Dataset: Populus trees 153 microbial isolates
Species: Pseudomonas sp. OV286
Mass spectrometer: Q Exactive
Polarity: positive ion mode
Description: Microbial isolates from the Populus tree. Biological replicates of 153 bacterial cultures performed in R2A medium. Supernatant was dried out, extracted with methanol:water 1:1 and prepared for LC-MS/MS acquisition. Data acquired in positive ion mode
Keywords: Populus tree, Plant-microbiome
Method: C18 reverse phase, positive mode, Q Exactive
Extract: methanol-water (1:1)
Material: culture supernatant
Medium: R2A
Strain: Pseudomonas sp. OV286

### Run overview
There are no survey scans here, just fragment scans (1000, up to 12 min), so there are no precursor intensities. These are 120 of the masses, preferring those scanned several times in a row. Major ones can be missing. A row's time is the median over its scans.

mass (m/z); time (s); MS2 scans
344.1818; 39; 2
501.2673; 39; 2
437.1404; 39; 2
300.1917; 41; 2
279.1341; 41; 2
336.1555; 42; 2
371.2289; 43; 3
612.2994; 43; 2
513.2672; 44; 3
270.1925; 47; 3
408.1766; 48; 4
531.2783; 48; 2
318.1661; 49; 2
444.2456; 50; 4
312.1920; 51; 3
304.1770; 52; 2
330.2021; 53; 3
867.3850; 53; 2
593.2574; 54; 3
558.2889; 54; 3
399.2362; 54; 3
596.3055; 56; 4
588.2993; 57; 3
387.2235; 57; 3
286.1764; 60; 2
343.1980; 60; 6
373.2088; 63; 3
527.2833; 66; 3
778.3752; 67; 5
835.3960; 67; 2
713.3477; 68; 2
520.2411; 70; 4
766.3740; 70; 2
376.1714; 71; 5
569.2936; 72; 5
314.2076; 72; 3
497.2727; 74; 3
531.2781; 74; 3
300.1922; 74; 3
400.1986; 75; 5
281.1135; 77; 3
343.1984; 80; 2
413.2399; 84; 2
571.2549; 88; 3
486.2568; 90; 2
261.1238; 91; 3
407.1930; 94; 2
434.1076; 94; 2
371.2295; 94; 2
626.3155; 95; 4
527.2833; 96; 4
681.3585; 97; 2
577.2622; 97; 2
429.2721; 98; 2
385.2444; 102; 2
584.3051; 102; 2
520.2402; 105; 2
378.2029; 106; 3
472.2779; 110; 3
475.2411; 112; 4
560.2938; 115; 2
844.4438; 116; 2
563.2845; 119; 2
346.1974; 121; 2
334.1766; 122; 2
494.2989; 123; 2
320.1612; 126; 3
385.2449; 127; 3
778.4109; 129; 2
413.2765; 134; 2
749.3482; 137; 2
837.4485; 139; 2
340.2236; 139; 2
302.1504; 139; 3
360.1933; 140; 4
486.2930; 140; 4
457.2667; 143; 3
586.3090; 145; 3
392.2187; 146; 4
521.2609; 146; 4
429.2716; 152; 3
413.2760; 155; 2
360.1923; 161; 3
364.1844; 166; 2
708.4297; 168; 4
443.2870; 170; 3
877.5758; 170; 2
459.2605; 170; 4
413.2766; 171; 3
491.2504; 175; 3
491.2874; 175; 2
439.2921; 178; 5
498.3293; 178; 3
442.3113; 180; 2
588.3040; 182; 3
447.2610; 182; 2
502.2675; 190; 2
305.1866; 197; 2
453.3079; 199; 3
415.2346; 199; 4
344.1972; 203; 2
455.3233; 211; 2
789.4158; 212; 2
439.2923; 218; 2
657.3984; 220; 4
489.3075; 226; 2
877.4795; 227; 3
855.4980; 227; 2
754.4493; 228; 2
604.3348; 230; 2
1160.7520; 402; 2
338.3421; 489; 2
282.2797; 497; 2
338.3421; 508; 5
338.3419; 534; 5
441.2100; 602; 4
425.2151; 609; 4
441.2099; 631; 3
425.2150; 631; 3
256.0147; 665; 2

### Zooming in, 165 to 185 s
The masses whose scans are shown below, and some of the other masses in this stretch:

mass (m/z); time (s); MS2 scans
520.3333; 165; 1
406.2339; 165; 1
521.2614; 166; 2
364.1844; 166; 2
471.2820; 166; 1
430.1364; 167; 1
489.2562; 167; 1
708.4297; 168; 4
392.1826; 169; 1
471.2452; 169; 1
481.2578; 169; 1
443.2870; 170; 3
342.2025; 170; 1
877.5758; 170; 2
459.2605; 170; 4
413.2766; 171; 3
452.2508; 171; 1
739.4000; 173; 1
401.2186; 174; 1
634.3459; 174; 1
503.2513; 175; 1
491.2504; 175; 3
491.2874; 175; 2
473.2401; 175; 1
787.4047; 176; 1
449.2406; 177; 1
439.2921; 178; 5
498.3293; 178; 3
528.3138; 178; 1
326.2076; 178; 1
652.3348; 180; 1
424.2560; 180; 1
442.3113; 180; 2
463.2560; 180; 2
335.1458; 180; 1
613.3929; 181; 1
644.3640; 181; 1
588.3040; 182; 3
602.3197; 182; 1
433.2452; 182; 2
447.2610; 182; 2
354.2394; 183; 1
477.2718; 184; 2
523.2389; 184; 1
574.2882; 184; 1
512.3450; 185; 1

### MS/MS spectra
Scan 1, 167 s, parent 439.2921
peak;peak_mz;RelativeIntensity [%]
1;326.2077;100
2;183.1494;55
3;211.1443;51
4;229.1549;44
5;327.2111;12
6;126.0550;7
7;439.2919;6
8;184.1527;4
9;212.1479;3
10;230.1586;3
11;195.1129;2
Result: C22H39N4O5+; most likely C22H38N4O5 as [M+H]+. No structure assigned. Estimated probability 1.00. Class: Polypeptides.
Possible structures for C22H38N4O5 [M+H]+ (probability): CC(C)CC(N)C(=O)N1CCCC1C(=O)N1CCCC1C(=O)NC(CC(C)C)C(=O)O, p=0.09; CCC(C)C(N)C(=O)N1CCCC1C(=O)N1CCCC1C(=O)NC(CC(C)C)C(=O)O (in silico), p=0.07; CCC(C)C(NC(=O)C1CCCN1C(=O)C1CCCN1C(=O)C(N)CC(C)C)C(=O)O (in silico), p=0.04; CCC(C)C(N)C(=O)N1CCCC1C(=O)N1CCCC1C(=O)NC(C(=O)O)C(C)CC (in silico), p=0.04; something else, p=0.76
Peak formulas, by exact mass: 126.0550 C6H8NO2+; 183.1494 C10H19N2O+; 211.1443 C11H19N2O2+; 229.1549 C11H21N2O3+; 326.2077 C16H28N3O4+; 439.2919 precursor

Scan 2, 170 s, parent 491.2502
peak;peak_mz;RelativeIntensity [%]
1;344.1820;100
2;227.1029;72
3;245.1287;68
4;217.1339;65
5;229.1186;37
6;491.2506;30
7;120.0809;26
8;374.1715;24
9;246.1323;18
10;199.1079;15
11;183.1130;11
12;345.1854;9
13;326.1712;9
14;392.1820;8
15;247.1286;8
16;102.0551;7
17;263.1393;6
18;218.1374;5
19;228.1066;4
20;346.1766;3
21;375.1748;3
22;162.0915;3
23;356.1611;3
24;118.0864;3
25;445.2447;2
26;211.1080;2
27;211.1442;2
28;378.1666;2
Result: C24H35N4O7+; most likely C24H34N4O7 as [M+H]+. No structure assigned. Estimated probability 0.98. Class: Polypeptides.
Possible structures for C24H34N4O7 [M+H]+ (probability): CC(C)C(NC(=O)C(CCC(=O)O)NC(=O)C1CCCN1C(=O)C(N)Cc1ccccc1)C(=O)O (in silico), p=0.23; something else, p=0.77
Peak formulas, by exact mass: 102.0551 C4H8NO2+; 183.1130 C9H15N2O2+; 199.1079 C9H15N2O3+; 217.1339 C13H17N2O+; 227.1029 C10H15N2O4+; 229.1186 C10H17N2O4+; 245.1287 C14H17N2O2+; 247.1286 C10H19N2O5+; 263.1393 C14H19N2O3+; 326.1712 C15H24N3O5+; 344.1820 C15H26N3O6+; 374.1715 C19H24N3O5+; 392.1820 C19H26N3O6+ loss of C5H9NO; 491.2506 precursor

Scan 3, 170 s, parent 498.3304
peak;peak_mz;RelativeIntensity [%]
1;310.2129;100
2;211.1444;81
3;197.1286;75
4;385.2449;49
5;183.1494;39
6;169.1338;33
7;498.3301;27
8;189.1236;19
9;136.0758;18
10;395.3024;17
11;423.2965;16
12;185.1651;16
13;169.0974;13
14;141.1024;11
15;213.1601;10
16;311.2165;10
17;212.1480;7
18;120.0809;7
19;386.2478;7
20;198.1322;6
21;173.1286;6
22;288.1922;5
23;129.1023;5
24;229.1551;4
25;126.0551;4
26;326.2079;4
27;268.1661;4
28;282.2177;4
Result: C24H44N5O6+; most likely C24H43N5O6 as [M+H]+. No structure assigned. Estimated probability 1.00.
Peak formulas, by exact mass: 126.0551 C6H8NO2+; 136.0758 C8H10NO+; 141.1024 C7H13N2O+; 169.0974 C8H13N2O2+; 169.1338 C9H17N2O+; 173.1286 C8H17N2O2+; 183.1494 C10H19N2O+; 185.1651 C10H21N2O+; 189.1236 C8H17N2O3+; 197.1286 C10H17N2O2+; 211.1444 C11H19N2O2+; 213.1601 C11H21N2O2+; 229.1551 C11H21N2O3+; 288.1922 C13H26N3O4+; 310.2129 C16H28N3O3+; 326.2079 C16H28N3O4+; 385.2449 C18H33N4O5+; 395.3024 C21H39N4O3+; 423.2965 C22H39N4O4+ loss of C2H5NO2; 498.3301 precursor

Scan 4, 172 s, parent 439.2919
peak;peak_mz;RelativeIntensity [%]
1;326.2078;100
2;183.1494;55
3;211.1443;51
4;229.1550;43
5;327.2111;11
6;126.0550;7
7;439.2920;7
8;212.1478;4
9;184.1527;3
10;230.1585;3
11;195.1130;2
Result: C22H39N4O5+; most likely C22H38N4O5 as [M+H]+. No structure assigned. Estimated probability 1.00. Class: Polypeptides.
Possible structures for C22H38N4O5 [M+H]+ (probability): CC(C)CC(N)C(=O)N1CCCC1C(=O)N1CCCC1C(=O)NC(CC(C)C)C(=O)O, p=0.09; CCC(C)C(N)C(=O)N1CCCC1C(=O)N1CCCC1C(=O)NC(CC(C)C)C(=O)O (in silico), p=0.07; CCC(C)C(NC(=O)C1CCCN1C(=O)C1CCCN1C(=O)C(N)CC(C)C)C(=O)O (in silico), p=0.04; CCC(C)C(N)C(=O)N1CCCC1C(=O)N1CCCC1C(=O)NC(C(=O)O)C(C)CC (in silico), p=0.04; something else, p=0.76
Peak formulas, by exact mass: 126.0550 C6H8NO2+; 183.1494 C10H19N2O+; 211.1443 C11H19N2O2+; 229.1550 C11H21N2O3+; 326.2078 C16H28N3O4+; 439.2920 precursor

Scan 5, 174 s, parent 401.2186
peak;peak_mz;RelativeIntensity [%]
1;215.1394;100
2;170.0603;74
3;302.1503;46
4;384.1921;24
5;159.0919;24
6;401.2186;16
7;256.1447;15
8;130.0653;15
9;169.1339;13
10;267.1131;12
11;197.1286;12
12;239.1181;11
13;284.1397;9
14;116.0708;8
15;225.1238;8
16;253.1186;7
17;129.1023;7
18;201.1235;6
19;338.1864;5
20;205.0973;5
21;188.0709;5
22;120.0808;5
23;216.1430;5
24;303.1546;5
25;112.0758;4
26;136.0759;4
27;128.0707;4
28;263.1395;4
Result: Composition C21H29N4O4+; not identified further. Estimated probability 1.00. Class: Carboxylic acids and derivatives.
Peak formulas, by exact mass: 112.0758 C6H10NO+; 116.0708 C5H10NO2+; 130.0653 C9H8N+; 159.0919 C10H11N2+; 169.1339 C9H17N2O+; 170.0603 C11H8NO+; 188.0709 C11H10NO2+; 197.1286 C10H17N2O2+; 201.1235 C9H17N2O3+; 205.0973 C11H13N2O2+; 215.1394 C10H19N2O3+; 225.1238 C11H17N2O3+; 239.1181 C15H15N2O+; 253.1186 C12H17N2O4+; 256.1447 C15H18N3O+; 267.1131 C16H15N2O2+; 284.1397 C16H18N3O2+; 302.1503 C16H20N3O3+ loss of C5H9NO; 338.1864 C20H24N3O2+ loss of CH5NO2; 384.1921 C21H26N3O4+ loss of NH3; 401.2186 precursor

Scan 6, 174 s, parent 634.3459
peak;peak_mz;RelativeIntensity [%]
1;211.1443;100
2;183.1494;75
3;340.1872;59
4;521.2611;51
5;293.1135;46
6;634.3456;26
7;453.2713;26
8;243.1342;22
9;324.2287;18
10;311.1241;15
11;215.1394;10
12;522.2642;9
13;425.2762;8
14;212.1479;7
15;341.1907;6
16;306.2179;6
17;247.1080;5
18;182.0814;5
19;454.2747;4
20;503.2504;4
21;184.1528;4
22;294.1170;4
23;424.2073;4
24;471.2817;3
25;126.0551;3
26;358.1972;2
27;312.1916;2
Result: C31H48N5O9+; most likely C31H47N5O9 as [M+H]+. No structure assigned. Estimated probability 0.95. Class: Polypeptides.
Peak formulas, by exact mass: 182.0814 C9H12NO3+; 183.1494 C10H19N2O+; 211.1443 C11H19N2O2+; 215.1394 C10H19N2O3+; 243.1342 C11H19N2O4+; 247.1080 C13H15N2O3+; 293.1135 C14H17N2O5+; 306.2179 C17H28N3O2+; 311.1241 C14H19N2O6+; 324.2287 C17H30N3O3+; 340.1872 C16H26N3O5+; 453.2713 C22H37N4O6+; 503.2504 C25H35N4O7+; 521.2611 C25H37N4O8+; 634.3456 precursor

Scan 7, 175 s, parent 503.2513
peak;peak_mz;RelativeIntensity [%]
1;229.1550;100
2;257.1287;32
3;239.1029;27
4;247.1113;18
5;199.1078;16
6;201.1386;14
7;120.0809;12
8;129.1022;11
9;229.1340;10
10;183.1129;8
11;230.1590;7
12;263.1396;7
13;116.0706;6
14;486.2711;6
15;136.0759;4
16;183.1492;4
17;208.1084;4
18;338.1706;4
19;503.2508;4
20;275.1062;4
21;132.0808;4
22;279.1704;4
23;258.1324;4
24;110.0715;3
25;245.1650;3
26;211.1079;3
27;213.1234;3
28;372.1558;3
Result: Low-mass fragments fit 116.0706 C5H10NO2+.

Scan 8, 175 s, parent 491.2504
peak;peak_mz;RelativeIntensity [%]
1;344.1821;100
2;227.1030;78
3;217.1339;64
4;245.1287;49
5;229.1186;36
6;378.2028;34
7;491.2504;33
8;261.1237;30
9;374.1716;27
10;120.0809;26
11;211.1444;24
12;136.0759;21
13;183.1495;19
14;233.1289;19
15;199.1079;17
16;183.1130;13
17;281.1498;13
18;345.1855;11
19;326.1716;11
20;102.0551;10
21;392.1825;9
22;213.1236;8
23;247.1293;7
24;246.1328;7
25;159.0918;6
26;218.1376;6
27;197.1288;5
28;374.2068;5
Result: C24H35N4O7+; most likely C24H34N4O7 as [M+H]+. No structure assigned. Estimated probability 0.96.
Peak formulas, by exact mass: 102.0551 C4H8NO2+; 136.0759 C8H10NO+; 159.0918 C10H11N2+; 183.1130 C9H15N2O2+; 183.1495 C10H19N2O+; 197.1288 C10H17N2O2+; 199.1079 C9H15N2O3+; 211.1444 C11H19N2O2+; 213.1236 C10H17N2O3+; 217.1339 C13H17N2O+; 227.1030 C10H15N2O4+; 229.1186 C10H17N2O4+; 233.1289 C13H17N2O2+; 245.1287 C14H17N2O2+; 247.1293 C10H19N2O5+; 261.1237 C14H17N2O3+; 281.1498 C14H21N2O4+; 326.1716 C15H24N3O5+; 344.1821 C15H26N3O6+; 374.1716 C19H24N3O5+; 374.2068 C20H28N3O4+; 378.2028 C19H28N3O5+; 392.1825 C19H26N3O6+ loss of C5H9NO; 491.2504 precursor

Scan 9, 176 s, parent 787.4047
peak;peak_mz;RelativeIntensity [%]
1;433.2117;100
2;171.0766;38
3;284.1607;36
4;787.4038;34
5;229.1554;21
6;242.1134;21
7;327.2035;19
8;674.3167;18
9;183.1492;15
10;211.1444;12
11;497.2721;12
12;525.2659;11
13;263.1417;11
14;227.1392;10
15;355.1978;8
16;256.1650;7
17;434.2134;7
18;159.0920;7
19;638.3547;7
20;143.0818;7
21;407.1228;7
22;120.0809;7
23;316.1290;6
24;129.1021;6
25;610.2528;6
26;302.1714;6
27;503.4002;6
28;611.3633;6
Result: Low-mass fragments fit 171.0766 C7H11N2O3+, 159.0920 C10H11N2+, 143.0818 C6H11N2O2+.

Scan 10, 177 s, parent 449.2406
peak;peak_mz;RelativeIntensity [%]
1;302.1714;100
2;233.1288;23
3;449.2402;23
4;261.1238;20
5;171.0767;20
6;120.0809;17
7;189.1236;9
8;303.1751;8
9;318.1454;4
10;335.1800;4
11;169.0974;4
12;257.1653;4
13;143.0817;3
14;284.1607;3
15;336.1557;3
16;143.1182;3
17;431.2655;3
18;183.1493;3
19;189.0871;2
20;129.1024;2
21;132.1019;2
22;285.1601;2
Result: C22H33N4O6+; most likely C22H32N4O6 as [M+H]+. No structure assigned. Estimated probability 0.95.
Peak formulas, by exact mass: 171.0767 C7H11N2O3+; 189.1236 C8H17N2O3+; 233.1288 C13H17N2O2+; 261.1238 C14H17N2O3+; 302.1714 C13H24N3O5+; 318.1454 C16H20N3O4+; 449.2402 precursor

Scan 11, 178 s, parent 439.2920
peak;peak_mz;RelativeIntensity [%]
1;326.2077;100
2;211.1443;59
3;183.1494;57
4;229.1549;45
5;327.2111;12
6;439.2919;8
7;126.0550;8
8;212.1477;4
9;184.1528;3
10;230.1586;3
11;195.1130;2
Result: C22H39N4O5+; most likely C22H38N4O5 as [M+H]+. No structure assigned. Estimated probability 1.00.
Possible structures for C22H38N4O5 [M+H]+ (probability): CC(C)CC(N)C(=O)N1CCCC1C(=O)N1CCCC1C(=O)NC(CC(C)C)C(=O)O, p=0.09; CCC(C)C(N)C(=O)N1CCCC1C(=O)N1CCCC1C(=O)NC(CC(C)C)C(=O)O (in silico), p=0.07; CCC(C)C(NC(=O)C1CCCN1C(=O)C1CCCN1C(=O)C(N)CC(C)C)C(=O)O (in silico), p=0.04; CCC(C)C(N)C(=O)N1CCCC1C(=O)N1CCCC1C(=O)NC(C(=O)O)C(C)CC (in silico), p=0.04; something else, p=0.76
Peak formulas, by exact mass: 126.0550 C6H8NO2+; 183.1494 C10H19N2O+; 211.1443 C11H19N2O2+; 229.1549 C11H21N2O3+; 326.2077 C16H28N3O4+; 439.2919 precursor

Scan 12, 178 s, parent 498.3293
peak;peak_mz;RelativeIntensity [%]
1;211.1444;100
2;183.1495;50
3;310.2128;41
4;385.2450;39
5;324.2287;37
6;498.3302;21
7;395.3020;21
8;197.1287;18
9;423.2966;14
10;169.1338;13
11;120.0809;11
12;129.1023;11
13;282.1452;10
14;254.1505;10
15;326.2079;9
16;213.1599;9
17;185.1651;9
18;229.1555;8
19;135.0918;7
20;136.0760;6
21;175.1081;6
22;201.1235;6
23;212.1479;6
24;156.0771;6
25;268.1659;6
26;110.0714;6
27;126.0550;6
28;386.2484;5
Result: C24H44N5O6+; most likely C24H43N5O6 as [M+H]+. No structure assigned. Estimated probability 0.97. Class: Polypeptides.
Peak formulas, by exact mass: 110.0714 C5H8N3+; 126.0550 C6H8NO2+; 135.0918 C8H11N2+; 136.0760 C8H10NO+; 156.0771 C6H10N3O2+; 169.1338 C9H17N2O+; 175.1081 C7H15N2O3+; 183.1495 C10H19N2O+; 185.1651 C10H21N2O+; 197.1287 C10H17N2O2+; 201.1235 C9H17N2O3+; 211.1444 C11H19N2O2+; 213.1599 C11H21N2O2+; 229.1555 C11H21N2O3+; 254.1505 C12H20N3O3+; 268.1659 C13H22N3O3+; 282.1452 C13H20N3O4+; 310.2128 C16H28N3O3+; 324.2287 C17H30N3O3+; 326.2079 C16H28N3O4+; 385.2450 C18H33N4O5+; 395.3020 C21H39N4O3+; 423.2966 C22H39N4O4+ loss of C2H5NO2; 498.3302 precursor

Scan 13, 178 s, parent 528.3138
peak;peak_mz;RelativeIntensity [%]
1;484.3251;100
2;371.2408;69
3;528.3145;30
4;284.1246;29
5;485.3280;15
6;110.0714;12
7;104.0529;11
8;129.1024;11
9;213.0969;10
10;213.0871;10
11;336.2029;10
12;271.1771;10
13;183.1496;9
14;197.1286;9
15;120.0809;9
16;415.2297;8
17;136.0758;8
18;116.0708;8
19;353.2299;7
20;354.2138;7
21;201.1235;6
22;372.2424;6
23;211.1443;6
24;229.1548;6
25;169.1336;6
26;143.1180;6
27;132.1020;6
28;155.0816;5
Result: Precursor loses CO2 to 484.3251. Low-mass fragments fit 169.1336 C9H17N2O+, 155.0816 C7H11N2O2+, 143.1180 C7H15N2O+, 136.0758 C8H10NO+, 132.1020 C6H14NO2+, 116.0708 C5H10NO2+, 110.0714 C5H8N3+.

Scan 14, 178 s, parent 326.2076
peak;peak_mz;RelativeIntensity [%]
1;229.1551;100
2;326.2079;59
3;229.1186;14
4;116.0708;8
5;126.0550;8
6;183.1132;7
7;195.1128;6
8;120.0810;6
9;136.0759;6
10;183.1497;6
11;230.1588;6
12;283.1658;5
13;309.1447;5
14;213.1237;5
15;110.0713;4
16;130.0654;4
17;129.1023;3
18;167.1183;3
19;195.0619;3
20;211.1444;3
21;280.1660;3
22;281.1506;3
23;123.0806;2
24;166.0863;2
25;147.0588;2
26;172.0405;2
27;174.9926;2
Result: C16H28N3O4+; most likely C16H27N3O4 as [M+H]+. No structure assigned. Estimated probability 0.95.
Peak formulas, by exact mass: 110.0713 C5H8N3+; 116.0708 C5H10NO2+; 126.0550 C6H8NO2+; 130.0654 C9H8N+; 136.0759 C8H10NO+; 183.1132 C9H15N2O2+; 183.1497 C10H19N2O+; 195.1128 C10H15N2O2+; 213.1237 C10H17N2O3+; 229.1186 C10H17N2O4+ loss of C6H11N; 229.1551 C11H21N2O3+ loss of C5H7NO; 283.1658 C14H23N2O4+ loss of C2H5N; 326.2079 precursor

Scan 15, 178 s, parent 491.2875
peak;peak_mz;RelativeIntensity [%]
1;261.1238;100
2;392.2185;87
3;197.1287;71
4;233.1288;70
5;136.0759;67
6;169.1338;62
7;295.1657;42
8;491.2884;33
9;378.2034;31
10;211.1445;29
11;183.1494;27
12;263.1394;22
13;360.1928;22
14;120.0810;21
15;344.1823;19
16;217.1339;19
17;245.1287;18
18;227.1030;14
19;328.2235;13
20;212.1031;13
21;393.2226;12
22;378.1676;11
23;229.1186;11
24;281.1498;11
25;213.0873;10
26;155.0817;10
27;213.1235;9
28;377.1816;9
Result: C25H39N4O6+; most likely C25H38N4O6 as [M+H]+. No structure assigned. Estimated probability 0.98.
Peak formulas, by exact mass: 136.0759 C8H10NO+; 155.0817 C7H11N2O2+; 169.1338 C9H17N2O+; 183.1494 C10H19N2O+; 197.1287 C10H17N2O2+; 211.1445 C11H19N2O2+; 212.1031 C9H14N3O3+; 213.0873 C9H13N2O4+; 213.1235 C10H17N2O3+; 217.1339 C13H17N2O+; 227.1030 C10H15N2O4+; 229.1186 C10H17N2O4+; 233.1288 C13H17N2O2+; 245.1287 C14H17N2O2+; 261.1238 C14H17N2O3+; 263.1394 C14H19N2O3+; 281.1498 C14H21N2O4+; 295.1657 C15H23N2O4+; 328.2235 C16H30N3O4+; 344.1823 C15H26N3O6+; 360.1928 C19H26N3O4+; 377.1816 C18H25N4O5+; 378.1676 C18H24N3O6+; 378.2034 C19H28N3O5+; 392.2185 C20H30N3O5+ loss of C5H9NO; 491.2884 precursor

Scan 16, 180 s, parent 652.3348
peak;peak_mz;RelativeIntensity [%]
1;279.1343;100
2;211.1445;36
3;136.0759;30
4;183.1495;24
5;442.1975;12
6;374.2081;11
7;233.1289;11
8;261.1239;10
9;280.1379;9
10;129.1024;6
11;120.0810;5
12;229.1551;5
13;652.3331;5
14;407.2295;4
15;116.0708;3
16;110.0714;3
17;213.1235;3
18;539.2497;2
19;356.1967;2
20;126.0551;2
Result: [M+H]+ of C34H45N5O8; a weak lead is CC(C)CC(N)C(=O)N1CCCC1C(=O)NC(Cc1ccc(O)cc1)C(=O)N1CCCC1C(=O)NC(Cc1ccc(O)cc1)C(=O)O or something close to it. Estimated probability 0.51.
Possible structures for C34H45N5O8 [M+H]+ (probability): CC(C)CC(N)C(=O)N1CCCC1C(=O)NC(Cc1ccc(O)cc1)C(=O)N1CCCC1C(=O)NC(Cc1ccc(O)cc1)C(=O)O, p=0.24; CCC(C)C(N)C(=O)N1CCCC1C(=O)NC(Cc1ccc(O)cc1)C(=O)N1CCCC1C(=O)NC(Cc1ccc(O)cc1)C(=O)O (in silico), p=0.04; something else, p=0.72
Peak formulas, by exact mass: 136.0759 C8H10NO+; 183.1495 C10H19N2O+; 211.1445 C11H19N2O2+; 229.1551 C11H21N2O3+; 233.1289 C13H17N2O2+; 261.1239 C14H17N2O3+; 279.1343 C14H19N2O4+; 374.2081 C20H28N3O4+; 442.1975 C23H28N3O6+; 652.3331 precursor

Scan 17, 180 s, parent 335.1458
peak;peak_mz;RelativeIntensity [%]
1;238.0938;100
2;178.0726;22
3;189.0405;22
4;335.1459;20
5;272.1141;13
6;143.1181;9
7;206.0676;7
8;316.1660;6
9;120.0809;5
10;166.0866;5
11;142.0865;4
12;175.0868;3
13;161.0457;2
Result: [M+H]+ of C14H26N2O3S2; best candidate, uncertain: Lipoyllysine, NC(CCCCNC(=O)CCCCC1CCSS1)C(=O)O. This scan alone may not settle the call. Estimated probability 0.66.
Possible structures for C14H26N2O3S2 [M+H]+ (probability): Lipoyllysine, NC(CCCCNC(=O)CCCCC1CCSS1)C(=O)O, p=0.66; something else, p=0.34
Peak formulas, by exact mass: 142.0865 C7H12NO2+; 143.1181 C7H15N2O+; 166.0866 C9H12NO2+; 178.0726 C7H16NS2+; 189.0405 C8H13OS2+; 206.0676 C8H16NOS2+; 238.0938 C9H20NO2S2+ loss of C5H7NO; 272.1141 C13H22NOS2+ loss of CH5NO2; 335.1459 precursor

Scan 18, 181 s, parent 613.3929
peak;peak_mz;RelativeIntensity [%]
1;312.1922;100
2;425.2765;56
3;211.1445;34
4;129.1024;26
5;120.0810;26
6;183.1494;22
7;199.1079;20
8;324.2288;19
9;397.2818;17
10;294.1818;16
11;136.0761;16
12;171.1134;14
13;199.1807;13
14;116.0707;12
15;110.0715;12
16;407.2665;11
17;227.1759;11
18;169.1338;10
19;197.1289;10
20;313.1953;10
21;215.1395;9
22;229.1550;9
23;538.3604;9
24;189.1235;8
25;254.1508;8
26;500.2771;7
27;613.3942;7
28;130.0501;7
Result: C29H53N6O8+; most likely C29H52N6O8 as [M+H]+. No structure assigned. This scan alone may not settle the call. Estimated probability 0.78.
Peak formulas, by exact mass: 110.0715 C5H8N3+; 116.0707 C5H10NO2+; 130.0501 C5H8NO3+; 136.0761 C8H10NO+; 169.1338 C9H17N2O+; 171.1134 C8H15N2O2+; 183.1494 C10H19N2O+; 189.1235 C8H17N2O3+; 197.1289 C10H17N2O2+; 199.1079 C9H15N2O3+; 199.1807 C11H23N2O+; 211.1445 C11H19N2O2+; 215.1395 C10H19N2O3+; 227.1759 C12H23N2O2+; 229.1550 C11H21N2O3+; 254.1508 C12H20N3O3+; 294.1818 C15H24N3O3+; 312.1922 C15H26N3O4+; 324.2288 C17H30N3O3+; 397.2818 C20H37N4O4+; 407.2665 C21H35N4O4+; 425.2765 C21H37N4O5+; 538.3604 C27H48N5O6+ loss of C2H5NO2; 613.3942 precursor

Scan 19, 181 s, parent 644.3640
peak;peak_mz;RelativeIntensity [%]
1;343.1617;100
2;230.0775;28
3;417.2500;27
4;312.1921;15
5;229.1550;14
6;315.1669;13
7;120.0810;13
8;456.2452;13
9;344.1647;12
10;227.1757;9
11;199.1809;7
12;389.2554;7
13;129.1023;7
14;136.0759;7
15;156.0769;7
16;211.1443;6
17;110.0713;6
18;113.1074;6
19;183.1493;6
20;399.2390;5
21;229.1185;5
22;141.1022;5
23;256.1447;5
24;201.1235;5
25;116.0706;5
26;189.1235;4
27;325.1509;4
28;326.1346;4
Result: Low-mass fragments fit 156.0769 C6H10N3O2+, 141.1022 C7H13N2O+, 136.0759 C8H10NO+, 113.1074 C6H13N2+, 110.0713 C5H8N3+.

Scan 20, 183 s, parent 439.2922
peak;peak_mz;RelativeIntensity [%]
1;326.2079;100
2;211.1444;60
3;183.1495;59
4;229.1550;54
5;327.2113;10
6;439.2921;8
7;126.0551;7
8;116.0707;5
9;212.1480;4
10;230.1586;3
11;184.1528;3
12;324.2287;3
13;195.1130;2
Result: C22H39N4O5+; most likely C22H38N4O5 as [M+H]+. No structure assigned. Estimated probability 1.00. Class: Polypeptides.
Possible structures for C22H38N4O5 [M+H]+ (probability): CC(C)CC(N)C(=O)N1CCCC1C(=O)N1CCCC1C(=O)NC(CC(C)C)C(=O)O, p=0.09; CCC(C)C(N)C(=O)N1CCCC1C(=O)N1CCCC1C(=O)NC(CC(C)C)C(=O)O (in silico), p=0.07; CCC(C)C(NC(=O)C1CCCN1C(=O)C1CCCN1C(=O)C(N)CC(C)C)C(=O)O (in silico), p=0.04; CCC(C)C(N)C(=O)N1CCCC1C(=O)N1CCCC1C(=O)NC(C(=O)O)C(C)CC (in silico), p=0.04; something else, p=0.76
Peak formulas, by exact mass: 116.0707 C5H10NO2+; 126.0551 C6H8NO2+; 183.1495 C10H19N2O+; 211.1444 C11H19N2O2+; 229.1550 C11H21N2O3+; 326.2079 C16H28N3O4+; 439.2921 precursor

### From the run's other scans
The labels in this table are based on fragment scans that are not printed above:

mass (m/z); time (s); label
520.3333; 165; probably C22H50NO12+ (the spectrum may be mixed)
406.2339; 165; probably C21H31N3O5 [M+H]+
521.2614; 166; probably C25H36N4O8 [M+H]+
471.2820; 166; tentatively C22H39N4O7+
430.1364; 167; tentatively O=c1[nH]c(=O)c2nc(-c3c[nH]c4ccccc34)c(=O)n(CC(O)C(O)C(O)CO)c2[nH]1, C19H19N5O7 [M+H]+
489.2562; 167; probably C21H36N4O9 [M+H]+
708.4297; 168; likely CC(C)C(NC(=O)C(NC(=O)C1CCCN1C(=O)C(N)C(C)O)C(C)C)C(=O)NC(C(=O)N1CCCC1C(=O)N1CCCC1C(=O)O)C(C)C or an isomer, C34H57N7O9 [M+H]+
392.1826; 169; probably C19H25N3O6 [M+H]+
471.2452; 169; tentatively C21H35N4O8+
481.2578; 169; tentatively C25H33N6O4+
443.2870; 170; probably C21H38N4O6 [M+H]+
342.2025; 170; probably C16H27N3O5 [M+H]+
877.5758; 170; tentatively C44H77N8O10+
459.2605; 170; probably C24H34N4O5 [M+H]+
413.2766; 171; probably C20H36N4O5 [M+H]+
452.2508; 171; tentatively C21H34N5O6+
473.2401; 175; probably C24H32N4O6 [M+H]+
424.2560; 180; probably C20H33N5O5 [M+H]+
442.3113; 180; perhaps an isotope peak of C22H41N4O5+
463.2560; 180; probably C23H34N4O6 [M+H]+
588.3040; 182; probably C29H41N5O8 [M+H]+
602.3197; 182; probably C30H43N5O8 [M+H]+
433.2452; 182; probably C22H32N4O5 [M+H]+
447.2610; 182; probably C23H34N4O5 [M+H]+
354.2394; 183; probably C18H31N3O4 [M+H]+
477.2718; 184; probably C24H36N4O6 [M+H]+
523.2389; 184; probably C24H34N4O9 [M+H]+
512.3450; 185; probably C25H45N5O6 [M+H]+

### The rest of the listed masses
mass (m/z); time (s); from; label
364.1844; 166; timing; probably [M+Na]+ of the molecule that gives 342.2025 (C16H27N3O5)
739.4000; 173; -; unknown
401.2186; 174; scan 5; C21H29N4O4+
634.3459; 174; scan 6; probably C31H47N5O9 [M+H]+
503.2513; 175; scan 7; unknown
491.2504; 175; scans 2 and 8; probably C24H34N4O7 [M+H]+
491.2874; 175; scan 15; probably C25H38N4O6 [M+H]+
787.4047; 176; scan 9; unknown
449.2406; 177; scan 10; probably C22H32N4O6 [M+H]+
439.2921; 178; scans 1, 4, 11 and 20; probably C22H38N4O5 [M+H]+
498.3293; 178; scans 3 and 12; probably C24H43N5O6 [M+H]+
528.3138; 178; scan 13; unknown
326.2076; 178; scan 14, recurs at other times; probably C16H27N3O4 [M+H]+ (perhaps background, or a peak's tail)
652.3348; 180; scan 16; tentatively CC(C)CC(N)C(=O)N1CCCC1C(=O)NC(Cc1ccc(O)cc1)C(=O)N1CCCC1C(=O)NC(Cc1ccc(O)cc1)C(=O)O or an isomer, C34H45N5O8 [M+H]+
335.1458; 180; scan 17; tentatively Lipoyllysine, C14H26N2O3S2 [M+H]+
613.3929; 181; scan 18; probably C29H52N6O8 [M+H]+
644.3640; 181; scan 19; unknown
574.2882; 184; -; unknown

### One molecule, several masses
- At 170 s, 2 masses probably come from one molecule, C16H27N3O5: 342.2025 [M+H]+ and 364.1844 [M+Na]+.